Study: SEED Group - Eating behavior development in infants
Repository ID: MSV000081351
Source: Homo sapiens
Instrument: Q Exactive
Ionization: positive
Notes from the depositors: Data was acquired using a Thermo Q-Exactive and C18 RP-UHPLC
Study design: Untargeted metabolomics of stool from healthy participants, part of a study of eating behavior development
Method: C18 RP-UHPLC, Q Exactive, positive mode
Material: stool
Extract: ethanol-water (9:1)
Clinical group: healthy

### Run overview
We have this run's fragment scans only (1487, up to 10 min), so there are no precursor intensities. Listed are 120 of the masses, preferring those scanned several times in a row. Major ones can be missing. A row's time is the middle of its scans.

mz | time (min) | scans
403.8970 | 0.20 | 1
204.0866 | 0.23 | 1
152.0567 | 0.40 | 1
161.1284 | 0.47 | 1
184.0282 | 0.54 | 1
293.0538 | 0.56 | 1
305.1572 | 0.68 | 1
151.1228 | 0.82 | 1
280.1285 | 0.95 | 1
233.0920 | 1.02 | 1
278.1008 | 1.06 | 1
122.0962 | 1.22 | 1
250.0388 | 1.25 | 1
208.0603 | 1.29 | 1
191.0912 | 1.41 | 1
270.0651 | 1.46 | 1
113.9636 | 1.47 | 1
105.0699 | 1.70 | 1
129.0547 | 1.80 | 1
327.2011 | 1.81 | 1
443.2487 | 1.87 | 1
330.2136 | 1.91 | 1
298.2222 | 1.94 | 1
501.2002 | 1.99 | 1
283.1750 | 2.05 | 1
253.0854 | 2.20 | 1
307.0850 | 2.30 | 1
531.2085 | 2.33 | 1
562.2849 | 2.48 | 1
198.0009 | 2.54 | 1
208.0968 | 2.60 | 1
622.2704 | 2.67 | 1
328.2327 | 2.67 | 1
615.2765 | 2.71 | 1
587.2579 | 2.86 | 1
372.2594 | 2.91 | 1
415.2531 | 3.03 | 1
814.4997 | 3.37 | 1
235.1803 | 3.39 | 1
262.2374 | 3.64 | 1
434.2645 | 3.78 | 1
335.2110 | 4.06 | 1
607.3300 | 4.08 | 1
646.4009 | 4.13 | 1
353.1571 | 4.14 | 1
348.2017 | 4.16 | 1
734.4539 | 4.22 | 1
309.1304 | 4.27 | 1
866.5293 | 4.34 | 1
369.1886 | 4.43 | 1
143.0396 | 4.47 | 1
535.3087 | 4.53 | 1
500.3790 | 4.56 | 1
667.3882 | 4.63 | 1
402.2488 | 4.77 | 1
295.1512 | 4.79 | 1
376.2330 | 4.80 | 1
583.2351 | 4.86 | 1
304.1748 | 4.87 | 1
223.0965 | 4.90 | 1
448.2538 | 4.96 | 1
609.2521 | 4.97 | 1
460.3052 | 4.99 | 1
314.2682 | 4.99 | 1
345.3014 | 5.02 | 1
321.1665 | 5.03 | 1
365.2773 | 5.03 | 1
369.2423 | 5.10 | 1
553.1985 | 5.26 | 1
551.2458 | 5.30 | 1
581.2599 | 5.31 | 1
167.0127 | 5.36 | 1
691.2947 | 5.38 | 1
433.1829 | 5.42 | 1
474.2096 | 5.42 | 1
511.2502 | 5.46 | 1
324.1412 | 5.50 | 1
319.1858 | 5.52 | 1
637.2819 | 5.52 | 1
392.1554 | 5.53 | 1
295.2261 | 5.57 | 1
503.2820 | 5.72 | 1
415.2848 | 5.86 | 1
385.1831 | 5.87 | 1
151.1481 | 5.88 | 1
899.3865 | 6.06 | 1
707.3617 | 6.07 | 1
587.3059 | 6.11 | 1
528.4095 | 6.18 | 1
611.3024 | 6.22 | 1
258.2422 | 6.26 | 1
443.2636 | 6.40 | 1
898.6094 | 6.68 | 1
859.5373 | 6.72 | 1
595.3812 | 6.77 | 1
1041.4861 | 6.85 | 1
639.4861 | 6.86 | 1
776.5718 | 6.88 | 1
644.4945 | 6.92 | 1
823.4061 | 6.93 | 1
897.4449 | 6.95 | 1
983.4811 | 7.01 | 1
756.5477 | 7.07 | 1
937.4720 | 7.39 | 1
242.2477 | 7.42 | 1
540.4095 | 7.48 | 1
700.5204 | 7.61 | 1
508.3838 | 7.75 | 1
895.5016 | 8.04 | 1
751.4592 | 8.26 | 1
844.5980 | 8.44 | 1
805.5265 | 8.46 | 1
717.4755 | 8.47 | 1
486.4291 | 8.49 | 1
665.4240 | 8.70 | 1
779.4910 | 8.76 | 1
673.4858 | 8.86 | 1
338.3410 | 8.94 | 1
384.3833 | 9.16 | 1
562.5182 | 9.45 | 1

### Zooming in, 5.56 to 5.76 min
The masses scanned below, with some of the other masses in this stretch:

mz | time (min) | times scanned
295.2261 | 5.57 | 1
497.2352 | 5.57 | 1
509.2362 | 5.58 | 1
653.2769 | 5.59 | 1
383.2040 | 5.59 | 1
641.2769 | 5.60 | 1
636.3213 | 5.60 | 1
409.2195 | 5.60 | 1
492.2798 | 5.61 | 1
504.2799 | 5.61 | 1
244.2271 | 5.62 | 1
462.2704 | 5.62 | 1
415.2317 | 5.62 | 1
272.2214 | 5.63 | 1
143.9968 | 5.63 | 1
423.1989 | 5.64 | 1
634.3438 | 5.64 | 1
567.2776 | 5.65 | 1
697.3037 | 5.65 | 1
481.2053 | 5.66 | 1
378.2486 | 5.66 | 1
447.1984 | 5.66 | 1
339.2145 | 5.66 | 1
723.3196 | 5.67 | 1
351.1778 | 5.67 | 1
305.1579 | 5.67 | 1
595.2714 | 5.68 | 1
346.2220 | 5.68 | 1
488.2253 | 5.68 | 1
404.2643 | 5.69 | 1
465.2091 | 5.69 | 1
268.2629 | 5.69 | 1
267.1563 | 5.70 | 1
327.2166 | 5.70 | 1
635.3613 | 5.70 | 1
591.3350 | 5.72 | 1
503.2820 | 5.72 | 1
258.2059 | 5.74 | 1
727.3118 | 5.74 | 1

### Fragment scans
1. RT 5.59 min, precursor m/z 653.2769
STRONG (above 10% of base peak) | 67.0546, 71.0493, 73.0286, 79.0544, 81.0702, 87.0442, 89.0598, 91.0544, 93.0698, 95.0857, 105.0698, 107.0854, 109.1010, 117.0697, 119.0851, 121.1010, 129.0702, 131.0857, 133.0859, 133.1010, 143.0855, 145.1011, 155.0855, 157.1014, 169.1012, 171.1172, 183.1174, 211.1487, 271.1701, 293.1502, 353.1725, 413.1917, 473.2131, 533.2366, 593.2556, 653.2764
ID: Neutral losses: C2H4O2 to 593.2556, C6H12O6 to 473.2131. By mass alone: 171.1172 C13H15+, 169.1012 C13H13+, 157.1014 C12H13+, 155.0855 C12H11+, 145.1011 C11H13+, 143.0855 C11H11+, 131.0857 C10H11+, 129.0702 C10H9+, 121.1010 C9H13+, 119.0851 C9H11+, 117.0697 C9H9+, 109.1010 C8H13+, 107.0854 C8H11+, 105.0698 C8H9+, 95.0857 C7H11+, 93.0698 C7H9+, 91.0544 C7H7+, 89.0598 C4H9O2+, 87.0442 C4H7O2+, 81.0702 C6H9+, 79.0544 C6H7+, 73.0286 C3H5O2+, 71.0493 C4H7O+, 67.0546 C5H7+. Often a marker: 91.0544 (benzyl or tropylium), 89.0598 (polyethylene glycol unit); isomers are possible. Tentative formulas, best first: C27H45N2O16+, score 0.16; C25H50O17P+, score 0.14. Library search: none.

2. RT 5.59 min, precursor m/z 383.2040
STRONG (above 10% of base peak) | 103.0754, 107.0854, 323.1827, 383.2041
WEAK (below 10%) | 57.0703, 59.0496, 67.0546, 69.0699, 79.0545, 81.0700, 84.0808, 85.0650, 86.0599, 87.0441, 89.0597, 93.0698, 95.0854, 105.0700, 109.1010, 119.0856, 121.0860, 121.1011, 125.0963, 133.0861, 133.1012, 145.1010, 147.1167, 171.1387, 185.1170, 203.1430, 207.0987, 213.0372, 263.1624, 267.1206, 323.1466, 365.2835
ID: Neutral losses: C2H4O2 to 323.1827. By mass alone: 171.1387 C10H19O2+, 147.1167 C11H15+, 145.1010 C11H13+, 125.0963 C8H13O+, 121.1011 C9H13+, 121.0860 C5H13O3+, 119.0856 C9H11+, 109.1010 C8H13+, 107.0854 C8H11+, 105.0700 C8H9+, 95.0854 C7H11+, 93.0698 C7H9+, 89.0597 C4H9O2+, 87.0441 C4H7O2+, 86.0599 C4H8NO+, 85.0650 C5H9O+, 84.0808 C5H10N+, 81.0700 C6H9+, 79.0545 C6H7+, 69.0699 C5H9+, 67.0546 C5H7+, 59.0496 C3H7O+, 57.0703 C4H9+. Often a marker: 89.0597 (polyethylene glycol unit), 84.0808 (lysine or pipecolate immonium); isomers are possible. Formula: undetermined. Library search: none.

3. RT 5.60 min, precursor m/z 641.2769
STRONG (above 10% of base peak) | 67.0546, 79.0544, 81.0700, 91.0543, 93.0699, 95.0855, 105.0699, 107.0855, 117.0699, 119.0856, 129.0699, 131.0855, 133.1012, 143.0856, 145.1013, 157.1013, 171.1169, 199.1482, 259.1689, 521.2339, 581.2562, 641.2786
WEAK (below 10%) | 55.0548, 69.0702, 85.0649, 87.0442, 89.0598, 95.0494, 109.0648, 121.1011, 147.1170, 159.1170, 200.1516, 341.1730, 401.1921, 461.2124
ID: Neutral losses: C2H4O2 to 581.2562. By mass alone: 171.1169 C13H15+, 157.1013 C12H13+, 145.1013 C11H13+, 143.0856 C11H11+, 131.0855 C10H11+, 129.0699 C10H9+, 119.0856 C9H11+, 117.0699 C9H9+, 107.0855 C8H11+, 105.0699 C8H9+, 95.0855 C7H11+, 93.0699 C7H9+, 91.0543 C7H7+, 81.0700 C6H9+, 79.0544 C6H7+, 69.0702 C5H9+, 67.0546 C5H7+. Often a marker: 91.0543 (benzyl or tropylium); isomers are possible. Tentative formulas, best first: C31H45O14+, score 0.17; C26H45N2O16+, score 0.16. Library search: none.

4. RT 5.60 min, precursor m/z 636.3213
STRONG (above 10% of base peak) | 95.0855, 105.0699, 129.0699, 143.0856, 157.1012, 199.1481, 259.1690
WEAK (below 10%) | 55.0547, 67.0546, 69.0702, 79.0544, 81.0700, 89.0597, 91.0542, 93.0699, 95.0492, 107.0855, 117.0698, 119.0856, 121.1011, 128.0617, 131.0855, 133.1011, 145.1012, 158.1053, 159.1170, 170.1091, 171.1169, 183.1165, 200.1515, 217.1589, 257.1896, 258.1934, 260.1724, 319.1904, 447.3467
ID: By mass alone: 171.1169 C13H15+, 157.1012 C12H13+, 145.1012 C11H13+, 143.0856 C11H11+, 131.0855 C10H11+, 129.0699 C10H9+, 119.0856 C9H11+, 117.0698 C9H9+, 107.0855 C8H11+, 105.0699 C8H9+, 95.0855 C7H11+, 93.0699 C7H9+, 91.0542 C7H7+, 79.0544 C6H7+, 67.0546 C5H7+. Tentative formulas, best first: C29H50NO14+, score 0.43. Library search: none.

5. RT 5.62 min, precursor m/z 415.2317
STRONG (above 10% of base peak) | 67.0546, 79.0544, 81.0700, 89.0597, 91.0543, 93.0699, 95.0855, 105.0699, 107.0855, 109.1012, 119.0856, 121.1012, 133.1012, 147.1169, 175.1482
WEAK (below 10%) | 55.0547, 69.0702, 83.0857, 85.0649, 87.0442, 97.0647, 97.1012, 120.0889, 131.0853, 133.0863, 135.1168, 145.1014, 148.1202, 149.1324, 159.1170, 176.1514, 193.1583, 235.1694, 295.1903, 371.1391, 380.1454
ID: C21H35O8+; most likely C21H34O8 as [M+H]+. No structure assigned. Confidence 0.86.
Peak formulas, by exact mass: 55.0547 C4H7+ | 67.0546 C5H7+ | 69.0702 C5H9+ | 79.0544 C6H7+ | 81.0700 C6H9+ | 85.0649 C5H9O+ | 89.0597 C4H9O2+ | 91.0543 C7H7+ | 93.0699 C7H9+ | 95.0855 C7H11+ | 105.0699 C8H9+ | 107.0855 C8H11+ | 109.1012 C8H13+ | 119.0856 C9H11+ | 121.1012 C9H13+ | 147.1169 C11H15+ | 175.1482 C13H19+ | 235.1694 C15H23O2+
Ranked candidates for C21H34O8 [M+H]+: CC(=O)OC(C)C=CC1=C(C)CC(OC2OC(CO)C(O)C(O)C2O)CC1(C)C (in silico), p=11% | none of these, p=89%

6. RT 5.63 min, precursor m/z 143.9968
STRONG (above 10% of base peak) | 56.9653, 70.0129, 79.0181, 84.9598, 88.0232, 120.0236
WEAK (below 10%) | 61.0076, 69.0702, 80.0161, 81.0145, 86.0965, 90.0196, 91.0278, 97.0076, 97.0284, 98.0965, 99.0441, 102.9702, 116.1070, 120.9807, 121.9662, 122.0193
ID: By mass alone: 79.0181 C5H3O+. Formula: undetermined. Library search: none.

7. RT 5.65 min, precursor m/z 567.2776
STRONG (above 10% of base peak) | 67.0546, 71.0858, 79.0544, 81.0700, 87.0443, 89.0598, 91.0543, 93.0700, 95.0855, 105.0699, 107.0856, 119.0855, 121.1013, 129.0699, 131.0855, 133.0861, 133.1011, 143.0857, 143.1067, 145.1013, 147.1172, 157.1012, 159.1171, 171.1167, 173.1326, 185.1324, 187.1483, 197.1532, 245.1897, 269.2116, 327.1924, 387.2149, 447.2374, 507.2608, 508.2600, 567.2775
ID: C27H44NaO11+; most likely C27H44O11 as [M+Na]+. No structure assigned. This ion alone may not settle the call. Confidence 0.80.
Peak formulas, by exact mass: 67.0546 C5H7+ | 71.0858 C5H11+ | 79.0544 C6H7+ | 81.0700 C6H9+ | 87.0443 C4H7O2+ | 89.0598 C4H9O2+ | 91.0543 C7H7+ | 93.0700 C7H9+ | 95.0855 C7H11+ | 105.0699 C8H9+ | 107.0856 C8H11+ | 119.0855 C9H11+ | 121.1013 C9H13+ | 129.0699 C10H9+ | 131.0855 C10H11+ | 143.0857 C11H11+ | 143.1067 C8H15O2+ | 145.1013 C11H13+ | 147.1172 C11H15+ | 157.1012 C12H13+ | 159.1171 C12H15+ | 171.1167 C13H15+ | 173.1326 C13H17+ | 185.1324 C14H17+ | 187.1483 C14H19+ | 197.1532 C12H21O2+ | 245.1897 C17H25O+ | 269.2116 C16H29O3+ | 327.1924 C19H28NaO3+ | 387.2149 C21H32NaO5+ | 507.2608 C27H39O9+ | 567.2775 precursor

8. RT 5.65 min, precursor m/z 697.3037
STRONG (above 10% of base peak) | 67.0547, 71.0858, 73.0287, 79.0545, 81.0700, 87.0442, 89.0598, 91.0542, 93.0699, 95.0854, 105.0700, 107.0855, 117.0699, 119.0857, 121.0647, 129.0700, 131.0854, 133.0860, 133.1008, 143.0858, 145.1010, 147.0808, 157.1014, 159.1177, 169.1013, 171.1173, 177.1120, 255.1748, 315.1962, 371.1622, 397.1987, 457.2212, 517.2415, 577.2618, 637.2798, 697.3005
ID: Neutral losses: C6H12O6 to 517.2415. Tentative formulas, best first: C29H49N2O17+, score 0.76; C34H49O15+, score 0.14. Under C29H49N2O17+: peaks explained: 637.2798 C27H45N2O15+, 577.2618 C25H41N2O13+, 457.2212 C26H33O7+, 397.1987 C19H29N2O7+, 315.1962 C20H27O3+, 255.1748 C18H23O+, 177.1120 C8H17O4+, 171.1173 C13H15+, 169.1013 C13H13+, 159.1177 C12H15+, 157.1014 C12H13+, 147.0808 C10H11O+, 145.1010 C11H13+, 143.0858 C11H11+, 131.0854 C10H11+, 129.0700 C10H9+, 121.0647 C8H9O+, 119.0857 C9H11+, 117.0699 C9H9+, 107.0855 C8H11+, 105.0700 C8H9+, 95.0854 C7H11+, 93.0699 C7H9+, 91.0542 C7H7+, 89.0598 C4H9O2+, 87.0442 C4H7O2+, 81.0700 C6H9+, 79.0545 C6H7+, 73.0287 C3H5O2+, 71.0858 C5H11+, 67.0547 C5H7+. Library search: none.

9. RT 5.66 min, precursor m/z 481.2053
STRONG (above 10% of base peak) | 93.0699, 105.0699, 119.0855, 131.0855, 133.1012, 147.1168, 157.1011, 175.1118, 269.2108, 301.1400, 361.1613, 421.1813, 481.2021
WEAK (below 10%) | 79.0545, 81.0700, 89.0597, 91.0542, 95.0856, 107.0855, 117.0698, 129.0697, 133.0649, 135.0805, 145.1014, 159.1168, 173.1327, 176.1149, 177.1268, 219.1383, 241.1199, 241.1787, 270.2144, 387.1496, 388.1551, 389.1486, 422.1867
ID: C22H34NaO10+; most likely C22H34O10 as [M+Na]+. No structure assigned. Confidence 0.77.
Peak formulas, by exact mass: 79.0545 C6H7+ | 81.0700 C6H9+ | 89.0597 C4H9O2+ | 91.0542 C7H7+ | 93.0699 C7H9+ | 95.0856 C7H11+ | 105.0699 C8H9+ | 107.0855 C8H11+ | 117.0698 C9H9+ | 119.0855 C9H11+ | 129.0697 C10H9+ | 131.0855 C10H11+ | 133.0649 C9H9O+ | 135.0805 C9H11O+ | 145.1014 C11H13+ | 147.1168 C11H15+ | 157.1011 C12H13+ | 159.1168 C12H15+ | 173.1327 C13H17+ | 175.1118 C12H15O+ | 177.1268 C12H17O+ | 219.1383 C14H19O2+ | 241.1199 C14H18NaO2+ | 269.2108 C16H29O3+ | 301.1400 C16H22NaO4+ | 361.1613 C18H26NaO6+ | 421.1813 C20H30NaO8+ (C2H4O2 lost) | 481.2021 precursor

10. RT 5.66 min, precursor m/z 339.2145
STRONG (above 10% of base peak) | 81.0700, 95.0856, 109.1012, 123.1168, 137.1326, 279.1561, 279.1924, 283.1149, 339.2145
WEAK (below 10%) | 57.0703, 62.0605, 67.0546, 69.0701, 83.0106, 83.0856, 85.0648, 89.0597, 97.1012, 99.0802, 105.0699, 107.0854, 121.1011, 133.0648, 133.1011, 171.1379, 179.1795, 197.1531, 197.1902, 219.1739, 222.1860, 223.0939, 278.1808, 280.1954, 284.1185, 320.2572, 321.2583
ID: C17H32NaO5+; most likely C17H32O5 as [M+Na]+. No structure assigned. Confidence 0.99.
Peak formulas, by exact mass: 57.0703 C4H9+ | 67.0546 C5H7+ | 69.0701 C5H9+ | 81.0700 C6H9+ | 83.0106 C2H4NaO2+ | 83.0856 C6H11+ | 85.0648 C5H9O+ | 95.0856 C7H11+ | 97.1012 C7H13+ | 99.0802 C6H11O+ | 105.0699 C8H9+ | 107.0854 C8H11+ | 109.1012 C8H13+ | 121.1011 C9H13+ | 123.1168 C9H15+ | 133.0648 C9H9O+ | 137.1326 C10H17+ | 171.1379 C10H19O2+ | 179.1795 C13H23+ | 197.1531 C12H21O2+ | 197.1902 C13H25O+ | 219.1739 C15H23O+ | 223.0939 C10H16NaO4+ | 279.1561 C14H24NaO4+ (C3H8O lost) | 279.1924 C15H28NaO3+ (C2H4O2 lost) | 339.2145 precursor

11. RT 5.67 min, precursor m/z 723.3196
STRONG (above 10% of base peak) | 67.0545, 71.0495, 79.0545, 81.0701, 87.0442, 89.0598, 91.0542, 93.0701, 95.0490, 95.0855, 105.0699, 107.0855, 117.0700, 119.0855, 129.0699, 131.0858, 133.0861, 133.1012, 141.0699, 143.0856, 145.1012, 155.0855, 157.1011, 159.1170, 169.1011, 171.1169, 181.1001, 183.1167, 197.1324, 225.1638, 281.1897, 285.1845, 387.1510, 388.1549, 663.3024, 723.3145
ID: By mass alone: 171.1169 C13H15+, 169.1011 C13H13+, 159.1170 C12H15+, 157.1011 C12H13+, 155.0855 C12H11+, 145.1012 C11H13+, 143.0856 C11H11+, 141.0699 C11H9+, 131.0858 C10H11+, 129.0699 C10H9+, 119.0855 C9H11+, 117.0700 C9H9+, 107.0855 C8H11+, 105.0699 C8H9+, 95.0855 C7H11+, 93.0701 C7H9+, 91.0542 C7H7+, 89.0598 C4H9O2+, 87.0442 C4H7O2+, 81.0701 C6H9+, 79.0545 C6H7+, 71.0495 C4H7O+, 67.0545 C5H7+. Often a marker: 91.0542 (benzyl or tropylium), 89.0598 (polyethylene glycol unit); isomers are possible. Tentative formulas, best first: C36H51O15+, score 0.45; C29H56O18P+, score 0.17. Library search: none.

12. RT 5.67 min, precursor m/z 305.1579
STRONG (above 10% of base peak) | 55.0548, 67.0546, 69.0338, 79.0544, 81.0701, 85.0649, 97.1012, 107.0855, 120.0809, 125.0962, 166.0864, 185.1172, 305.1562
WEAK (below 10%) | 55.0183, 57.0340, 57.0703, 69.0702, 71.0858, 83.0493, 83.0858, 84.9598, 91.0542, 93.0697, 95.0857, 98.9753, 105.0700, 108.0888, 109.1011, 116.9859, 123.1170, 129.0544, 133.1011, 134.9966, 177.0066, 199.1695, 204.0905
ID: By mass alone: 120.0809 C8H10N+, 107.0855 C8H11+, 105.0700 C8H9+, 97.1012 C7H13+, 95.0857 C7H11+, 85.0649 C5H9O+, 83.0858 C6H11+, 83.0493 C5H7O+, 81.0701 C6H9+, 79.0544 C6H7+, 69.0702 C5H9+, 69.0338 C4H5O+, 67.0546 C5H7+, 57.0703 C4H9+, 57.0340 C3H5O+, 55.0548 C4H7+. Often a marker: 120.0809 (phenylalanine immonium); isomers are possible. Tentative formulas, best first: C14H25O7+, score 0.30. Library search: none. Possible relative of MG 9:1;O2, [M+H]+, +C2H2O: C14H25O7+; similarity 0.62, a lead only.

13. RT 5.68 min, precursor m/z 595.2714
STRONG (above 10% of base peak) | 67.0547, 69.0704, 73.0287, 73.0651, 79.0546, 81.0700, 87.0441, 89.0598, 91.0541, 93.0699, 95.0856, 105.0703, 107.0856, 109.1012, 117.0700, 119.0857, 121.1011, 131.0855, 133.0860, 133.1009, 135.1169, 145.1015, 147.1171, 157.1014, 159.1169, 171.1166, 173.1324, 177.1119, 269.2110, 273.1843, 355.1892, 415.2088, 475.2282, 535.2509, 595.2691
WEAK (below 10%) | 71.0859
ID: Ion formula probably C28H44NaO12+. This ion alone may not settle the call. Confidence 0.80.
Peak formulas, by exact mass: 67.0547 C5H7+ | 69.0704 C5H9+ | 71.0859 C5H11+ | 73.0287 C3H5O2+ | 73.0651 C4H9O+ | 79.0546 C6H7+ | 81.0700 C6H9+ | 87.0441 C4H7O2+ | 89.0598 C4H9O2+ | 91.0541 C7H7+ | 93.0699 C7H9+ | 95.0856 C7H11+ | 105.0703 C8H9+ | 107.0856 C8H11+ | 109.1012 C8H13+ | 117.0700 C9H9+ | 119.0857 C9H11+ | 121.1011 C9H13+ | 131.0855 C10H11+ | 135.1169 C10H15+ | 145.1015 C11H13+ | 147.1171 C11H15+ | 157.1014 C12H13+ | 159.1169 C12H15+ | 171.1166 C13H15+ | 173.1324 C13H17+ | 177.1119 C8H17O4+ | 269.2110 C16H29O3+ | 273.1843 C18H25O2+ | 355.1892 C20H28NaO4+ | 415.2088 C22H32NaO6+ | 475.2282 C24H36NaO8+ | 535.2509 C26H40NaO10+ (C2H4O2 lost) | 595.2691 precursor

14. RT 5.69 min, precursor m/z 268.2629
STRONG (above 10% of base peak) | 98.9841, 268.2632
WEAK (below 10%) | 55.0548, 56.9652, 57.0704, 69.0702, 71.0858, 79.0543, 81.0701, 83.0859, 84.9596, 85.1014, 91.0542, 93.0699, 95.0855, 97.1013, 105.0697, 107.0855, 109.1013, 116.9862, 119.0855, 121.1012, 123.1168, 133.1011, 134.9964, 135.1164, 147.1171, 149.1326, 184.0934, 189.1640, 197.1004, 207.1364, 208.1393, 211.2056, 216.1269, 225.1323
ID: Ion formula probably C17H34NO+. May be an in-source fragment. Confidence 0.86.
Peak formulas, by exact mass: 55.0548 C4H7+ | 57.0704 C4H9+ | 69.0702 C5H9+ | 71.0858 C5H11+ | 79.0543 C6H7+ | 81.0701 C6H9+ | 83.0859 C6H11+ | 85.1014 C6H13+ | 91.0542 C7H7+ | 93.0699 C7H9+ | 95.0855 C7H11+ | 97.1013 C7H13+ | 105.0697 C8H9+ | 107.0855 C8H11+ | 109.1013 C8H13+ | 119.0855 C9H11+ | 121.1012 C9H13+ | 123.1168 C9H15+ | 135.1164 C10H15+ | 147.1171 C11H15+ | 211.2056 C14H27O+ (C3H7N lost) | 268.2632 precursor

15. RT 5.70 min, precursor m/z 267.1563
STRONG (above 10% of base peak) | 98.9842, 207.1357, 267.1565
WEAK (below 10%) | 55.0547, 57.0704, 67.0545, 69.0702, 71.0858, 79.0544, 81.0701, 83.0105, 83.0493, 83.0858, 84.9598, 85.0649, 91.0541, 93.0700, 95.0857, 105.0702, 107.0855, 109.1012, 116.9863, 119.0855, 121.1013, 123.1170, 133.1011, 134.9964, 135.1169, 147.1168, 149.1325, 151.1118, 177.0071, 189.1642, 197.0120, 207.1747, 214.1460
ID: Ion formula probably C13H24NaO4+. Confidence 0.59.
Peak formulas, by exact mass: 55.0547 C4H7+ | 57.0704 C4H9+ | 67.0545 C5H7+ | 69.0702 C5H9+ | 71.0858 C5H11+ | 79.0544 C6H7+ | 81.0701 C6H9+ | 83.0105 C2H4NaO2+ | 83.0493 C5H7O+ | 83.0858 C6H11+ | 85.0649 C5H9O+ | 91.0541 C7H7+ | 93.0700 C7H9+ | 95.0857 C7H11+ | 105.0702 C8H9+ | 107.0855 C8H11+ | 109.1012 C8H13+ | 119.0855 C9H11+ | 121.1013 C9H13+ | 123.1170 C9H15+ | 135.1169 C10H15+ | 147.1168 C11H15+ | 149.1325 C11H17+ | 151.1118 C10H15O+ | 207.1357 C11H20NaO2+ (C2H4O2 lost) | 267.1565 precursor

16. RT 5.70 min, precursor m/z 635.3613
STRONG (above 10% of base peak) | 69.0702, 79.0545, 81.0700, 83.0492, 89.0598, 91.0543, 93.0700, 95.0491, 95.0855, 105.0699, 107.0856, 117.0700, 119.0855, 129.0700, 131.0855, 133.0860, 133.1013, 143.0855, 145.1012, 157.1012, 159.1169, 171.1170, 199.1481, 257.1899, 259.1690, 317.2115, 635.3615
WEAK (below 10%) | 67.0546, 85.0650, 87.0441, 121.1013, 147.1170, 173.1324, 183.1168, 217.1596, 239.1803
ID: C29H56NaO13+; most likely C29H56O13 as [M+Na]+. No structure assigned. This ion alone may not settle the call. Confidence 0.83.
Peak formulas, by exact mass: 67.0546 C5H7+ | 69.0702 C5H9+ | 79.0545 C6H7+ | 81.0700 C6H9+ | 83.0492 C5H7O+ | 85.0650 C5H9O+ | 87.0441 C4H7O2+ | 89.0598 C4H9O2+ | 91.0543 C7H7+ | 93.0700 C7H9+ | 95.0491 C6H7O+ | 95.0855 C7H11+ | 105.0699 C8H9+ | 107.0856 C8H11+ | 117.0700 C9H9+ | 119.0855 C9H11+ | 121.1013 C9H13+ | 129.0700 C10H9+ | 131.0855 C10H11+ | 143.0855 C11H11+ | 145.1012 C11H13+ | 147.1170 C11H15+ | 157.1012 C12H13+ | 159.1169 C12H15+ | 171.1170 C13H15+ | 173.1324 C13H17+ | 183.1168 C14H15+ | 199.1481 C15H19+ | 217.1596 C15H21O+ | 239.1803 C18H23+ | 257.1899 C18H25O+ | 259.1690 C17H23O2+ | 317.2115 C20H29O3+ | 635.3615 precursor

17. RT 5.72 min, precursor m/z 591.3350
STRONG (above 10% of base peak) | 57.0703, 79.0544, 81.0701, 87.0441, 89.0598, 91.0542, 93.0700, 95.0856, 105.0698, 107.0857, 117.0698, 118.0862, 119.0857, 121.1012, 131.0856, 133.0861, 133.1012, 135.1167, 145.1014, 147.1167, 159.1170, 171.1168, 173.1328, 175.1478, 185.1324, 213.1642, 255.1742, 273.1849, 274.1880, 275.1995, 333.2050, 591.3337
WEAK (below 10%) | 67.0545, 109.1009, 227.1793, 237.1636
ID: C27H52NaO12+; most likely C27H52O12 as [M+Na]+. No structure assigned. This ion alone may not settle the call. Confidence 0.84.
Peak formulas, by exact mass: 57.0703 C4H9+ | 67.0545 C5H7+ | 79.0544 C6H7+ | 81.0701 C6H9+ | 87.0441 C4H7O2+ | 89.0598 C4H9O2+ | 91.0542 C7H7+ | 93.0700 C7H9+ | 95.0856 C7H11+ | 105.0698 C8H9+ | 107.0857 C8H11+ | 109.1009 C8H13+ | 117.0698 C9H9+ | 119.0857 C9H11+ | 121.1012 C9H13+ | 131.0856 C10H11+ | 135.1167 C10H15+ | 145.1014 C11H13+ | 147.1167 C11H15+ | 159.1170 C12H15+ | 171.1168 C13H15+ | 173.1328 C13H17+ | 175.1478 C13H19+ | 185.1324 C14H17+ | 213.1642 C16H21+ | 227.1793 C17H23+ | 237.1636 C18H21+ | 255.1742 C18H23O+ | 273.1849 C18H25O2+ | 591.3337 precursor

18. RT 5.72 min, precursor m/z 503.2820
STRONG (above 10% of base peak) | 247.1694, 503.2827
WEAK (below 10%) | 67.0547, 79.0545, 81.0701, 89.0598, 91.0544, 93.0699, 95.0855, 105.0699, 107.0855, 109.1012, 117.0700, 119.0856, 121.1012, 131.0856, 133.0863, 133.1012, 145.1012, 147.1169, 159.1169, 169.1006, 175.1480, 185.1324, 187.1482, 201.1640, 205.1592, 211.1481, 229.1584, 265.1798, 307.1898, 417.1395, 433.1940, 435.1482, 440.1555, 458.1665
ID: C23H44NaO10+; most likely C23H44O10 as [M+Na]+. No structure assigned. Confidence 0.88. Likely class: Carboxylic acids and derivatives. This ion alone may not settle the call.
Peak formulas, by exact mass: 67.0547 C5H7+ | 79.0545 C6H7+ | 81.0701 C6H9+ | 89.0598 C4H9O2+ | 91.0544 C7H7+ | 93.0699 C7H9+ | 95.0855 C7H11+ | 105.0699 C8H9+ | 107.0855 C8H11+ | 109.1012 C8H13+ | 117.0700 C9H9+ | 119.0856 C9H11+ | 121.1012 C9H13+ | 131.0856 C10H11+ | 145.1012 C11H13+ | 147.1169 C11H15+ | 159.1169 C12H15+ | 169.1006 C13H13+ | 175.1480 C13H19+ | 185.1324 C14H17+ | 187.1482 C14H19+ | 201.1640 C15H21+ | 205.1592 C14H21O+ | 211.1481 C16H19+ | 229.1584 C16H21O+ | 247.1694 C16H23O2+ | 265.1798 C16H25O3+ | 503.2827 precursor

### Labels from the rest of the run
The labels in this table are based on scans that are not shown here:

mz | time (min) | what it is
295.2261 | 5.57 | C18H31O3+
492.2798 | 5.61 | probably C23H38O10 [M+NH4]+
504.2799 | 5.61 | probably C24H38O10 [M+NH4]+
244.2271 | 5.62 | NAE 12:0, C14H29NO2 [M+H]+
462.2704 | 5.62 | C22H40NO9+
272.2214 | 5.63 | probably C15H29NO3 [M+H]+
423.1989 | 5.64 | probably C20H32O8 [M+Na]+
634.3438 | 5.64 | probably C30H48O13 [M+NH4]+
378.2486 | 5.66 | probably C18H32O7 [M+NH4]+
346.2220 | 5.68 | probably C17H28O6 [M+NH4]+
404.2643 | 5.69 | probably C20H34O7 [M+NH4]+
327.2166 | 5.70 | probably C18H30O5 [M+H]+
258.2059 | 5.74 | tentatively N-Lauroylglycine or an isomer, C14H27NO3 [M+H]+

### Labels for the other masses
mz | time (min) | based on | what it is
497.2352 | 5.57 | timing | probably [M+Na]+ of the molecule that gives 492.2798 (C23H38O10)
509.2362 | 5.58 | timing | probably [M+Na]+ of the molecule that gives 504.2799 (C24H38O10)
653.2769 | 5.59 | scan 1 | unknown
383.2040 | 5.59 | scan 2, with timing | probably [M+Na]+ of the molecule that gives 378.2486 (C18H32O7)
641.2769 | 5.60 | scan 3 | unknown
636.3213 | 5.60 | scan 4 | unknown
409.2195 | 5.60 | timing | probably [M+Na]+ of the molecule that gives 404.2643 (C20H34O7)
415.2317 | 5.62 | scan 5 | probably C21H34O8 [M+H]+
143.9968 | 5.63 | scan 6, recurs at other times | unknown (perhaps background, or a peak's tail)
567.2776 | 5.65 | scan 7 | probably C27H44O11 [M+Na]+
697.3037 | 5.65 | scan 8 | unknown
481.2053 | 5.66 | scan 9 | probably C22H34O10 [M+Na]+
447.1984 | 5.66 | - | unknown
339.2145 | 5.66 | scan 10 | probably C17H32O5 [M+Na]+
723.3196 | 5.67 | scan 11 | unknown
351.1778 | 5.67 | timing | probably [M+Na]+ of the molecule that gives 346.2220 (C17H28O6)
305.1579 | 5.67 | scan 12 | unknown
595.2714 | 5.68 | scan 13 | tentatively C28H44NaO12+
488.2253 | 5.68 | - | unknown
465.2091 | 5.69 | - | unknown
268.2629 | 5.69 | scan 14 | tentatively C17H34NO+
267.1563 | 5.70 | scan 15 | tentatively C13H24NaO4+
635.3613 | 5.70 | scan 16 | probably C29H56O13 [M+Na]+
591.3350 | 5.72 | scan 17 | probably C27H52O12 [M+Na]+
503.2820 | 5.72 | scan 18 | probably C23H44O10 [M+Na]+
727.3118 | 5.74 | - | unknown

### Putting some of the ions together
- At 5.61 min, 2 masses probably come from one molecule, C23H38O10: 492.2798 [M+NH4]+ and 497.2352 [M+Na]+.
- At 5.61 min, 2 masses probably come from one molecule, C24H38O10: 504.2799 [M+NH4]+ and 509.2362 [M+Na]+.
- At 5.66 min, 2 masses probably come from one molecule, C18H32O7: 378.2486 [M+NH4]+ and 383.2040 [M+Na]+.
- At 5.68 min, 2 masses probably come from one molecule, C17H28O6: 346.2220 [M+NH4]+ and 351.1778 [M+Na]+.
- At 5.69 min, 2 masses probably come from one molecule, C20H34O7: 404.2643 [M+NH4]+ and 409.2195 [M+Na]+.